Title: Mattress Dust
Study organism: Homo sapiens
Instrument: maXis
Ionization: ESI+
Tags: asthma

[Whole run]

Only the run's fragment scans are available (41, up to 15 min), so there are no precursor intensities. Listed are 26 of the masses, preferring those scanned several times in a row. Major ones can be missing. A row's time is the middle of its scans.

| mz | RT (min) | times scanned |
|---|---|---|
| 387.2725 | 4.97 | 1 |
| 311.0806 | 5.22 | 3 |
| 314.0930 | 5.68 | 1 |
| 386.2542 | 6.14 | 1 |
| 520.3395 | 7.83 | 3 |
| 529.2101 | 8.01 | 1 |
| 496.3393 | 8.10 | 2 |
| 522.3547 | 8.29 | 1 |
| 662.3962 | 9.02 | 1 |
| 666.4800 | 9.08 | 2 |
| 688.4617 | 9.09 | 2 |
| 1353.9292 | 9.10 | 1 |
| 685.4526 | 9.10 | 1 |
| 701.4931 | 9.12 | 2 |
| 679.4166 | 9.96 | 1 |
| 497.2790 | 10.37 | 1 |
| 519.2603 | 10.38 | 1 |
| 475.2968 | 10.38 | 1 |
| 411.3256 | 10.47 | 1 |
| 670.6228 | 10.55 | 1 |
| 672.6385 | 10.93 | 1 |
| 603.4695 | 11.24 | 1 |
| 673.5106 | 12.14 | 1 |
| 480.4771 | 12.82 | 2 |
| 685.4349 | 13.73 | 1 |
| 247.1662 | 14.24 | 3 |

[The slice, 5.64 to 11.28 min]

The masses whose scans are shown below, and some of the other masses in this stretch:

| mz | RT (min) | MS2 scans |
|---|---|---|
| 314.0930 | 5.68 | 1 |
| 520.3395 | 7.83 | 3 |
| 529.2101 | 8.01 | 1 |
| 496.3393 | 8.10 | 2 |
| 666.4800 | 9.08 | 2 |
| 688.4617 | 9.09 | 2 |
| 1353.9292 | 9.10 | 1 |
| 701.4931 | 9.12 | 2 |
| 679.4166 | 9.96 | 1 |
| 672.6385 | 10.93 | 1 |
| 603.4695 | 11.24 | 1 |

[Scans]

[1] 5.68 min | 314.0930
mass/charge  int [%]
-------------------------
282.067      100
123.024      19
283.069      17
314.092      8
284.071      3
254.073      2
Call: Neutral losses: CH4O to 282.067. Likely Flubendazole, COC(=O)Nc1nc2ccc(C(=O)c3ccc(F)cc3)cc2[nH]1 (C16H12FN3O3, [M+H]+). (p = 0.71). Likely class: Benzene and substituted derivatives.
Possible structures for C16H12FN3O3 [M+H]+ (probability): 0.71 Flubendazole, COC(=O)Nc1nc2ccc(C(=O)c3ccc(F)cc3)cc2[nH]1; 0.11 methyl 5-[(2-fluorobenzoyl)amino]-1H-indazole-3-carboxylate, COC(=O)c1n[nH]c2ccc(NC(=O)c3ccccc3F)cc12; 0.07 methyl 5-[(4-fluorobenzoyl)amino]-1H-indazole-3-carboxylate, COC(=O)c1n[nH]c2ccc(NC(=O)c3ccc(F)cc3)cc12; 0.11 something else

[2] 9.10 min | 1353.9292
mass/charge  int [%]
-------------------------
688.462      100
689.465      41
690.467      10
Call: The ion is C70H126N10NaO14+. This ion alone may not settle the call. Some main peaks are unassigned, so the spectrum may be mixed.

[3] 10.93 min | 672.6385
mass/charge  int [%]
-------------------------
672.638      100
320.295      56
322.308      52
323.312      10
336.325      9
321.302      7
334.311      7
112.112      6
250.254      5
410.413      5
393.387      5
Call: Small ions: 112.112 C7H14N+. Tentative formulas, best first: C43H82N3O2+ 0.44. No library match.

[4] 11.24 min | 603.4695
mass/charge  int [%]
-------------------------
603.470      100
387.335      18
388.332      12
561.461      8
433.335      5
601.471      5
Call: Neutral losses: C2H2O to 561.461. Ion formula probably C36H68KO4+. This ion alone may not settle the call. (p = 0.57)

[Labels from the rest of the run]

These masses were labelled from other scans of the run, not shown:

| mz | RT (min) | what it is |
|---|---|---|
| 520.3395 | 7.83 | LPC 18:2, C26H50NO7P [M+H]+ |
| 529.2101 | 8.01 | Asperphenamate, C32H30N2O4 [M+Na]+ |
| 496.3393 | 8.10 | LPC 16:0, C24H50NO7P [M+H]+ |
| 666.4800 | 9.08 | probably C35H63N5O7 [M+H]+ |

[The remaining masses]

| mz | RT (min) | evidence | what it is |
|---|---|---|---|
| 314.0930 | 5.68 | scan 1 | likely Flubendazole, C16H12FN3O3 [M+H]+ |
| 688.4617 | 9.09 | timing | probably [M+Na]+ of the molecule that gives 666.4800 (C35H63N5O7) |
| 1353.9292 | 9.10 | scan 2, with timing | probably [2M+Na]+ of the molecule that gives 666.4800 (C35H63N5O7) |
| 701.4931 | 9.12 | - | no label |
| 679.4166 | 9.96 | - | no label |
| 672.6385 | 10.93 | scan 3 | no label |
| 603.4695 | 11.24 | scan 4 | tentatively C36H68KO4+ |

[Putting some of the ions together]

- At 9.08 min, 3 masses probably come from one molecule, C35H63N5O7: 666.4800 [M+H]+, 688.4617 [M+Na]+ and 1353.9292 [2M+Na]+.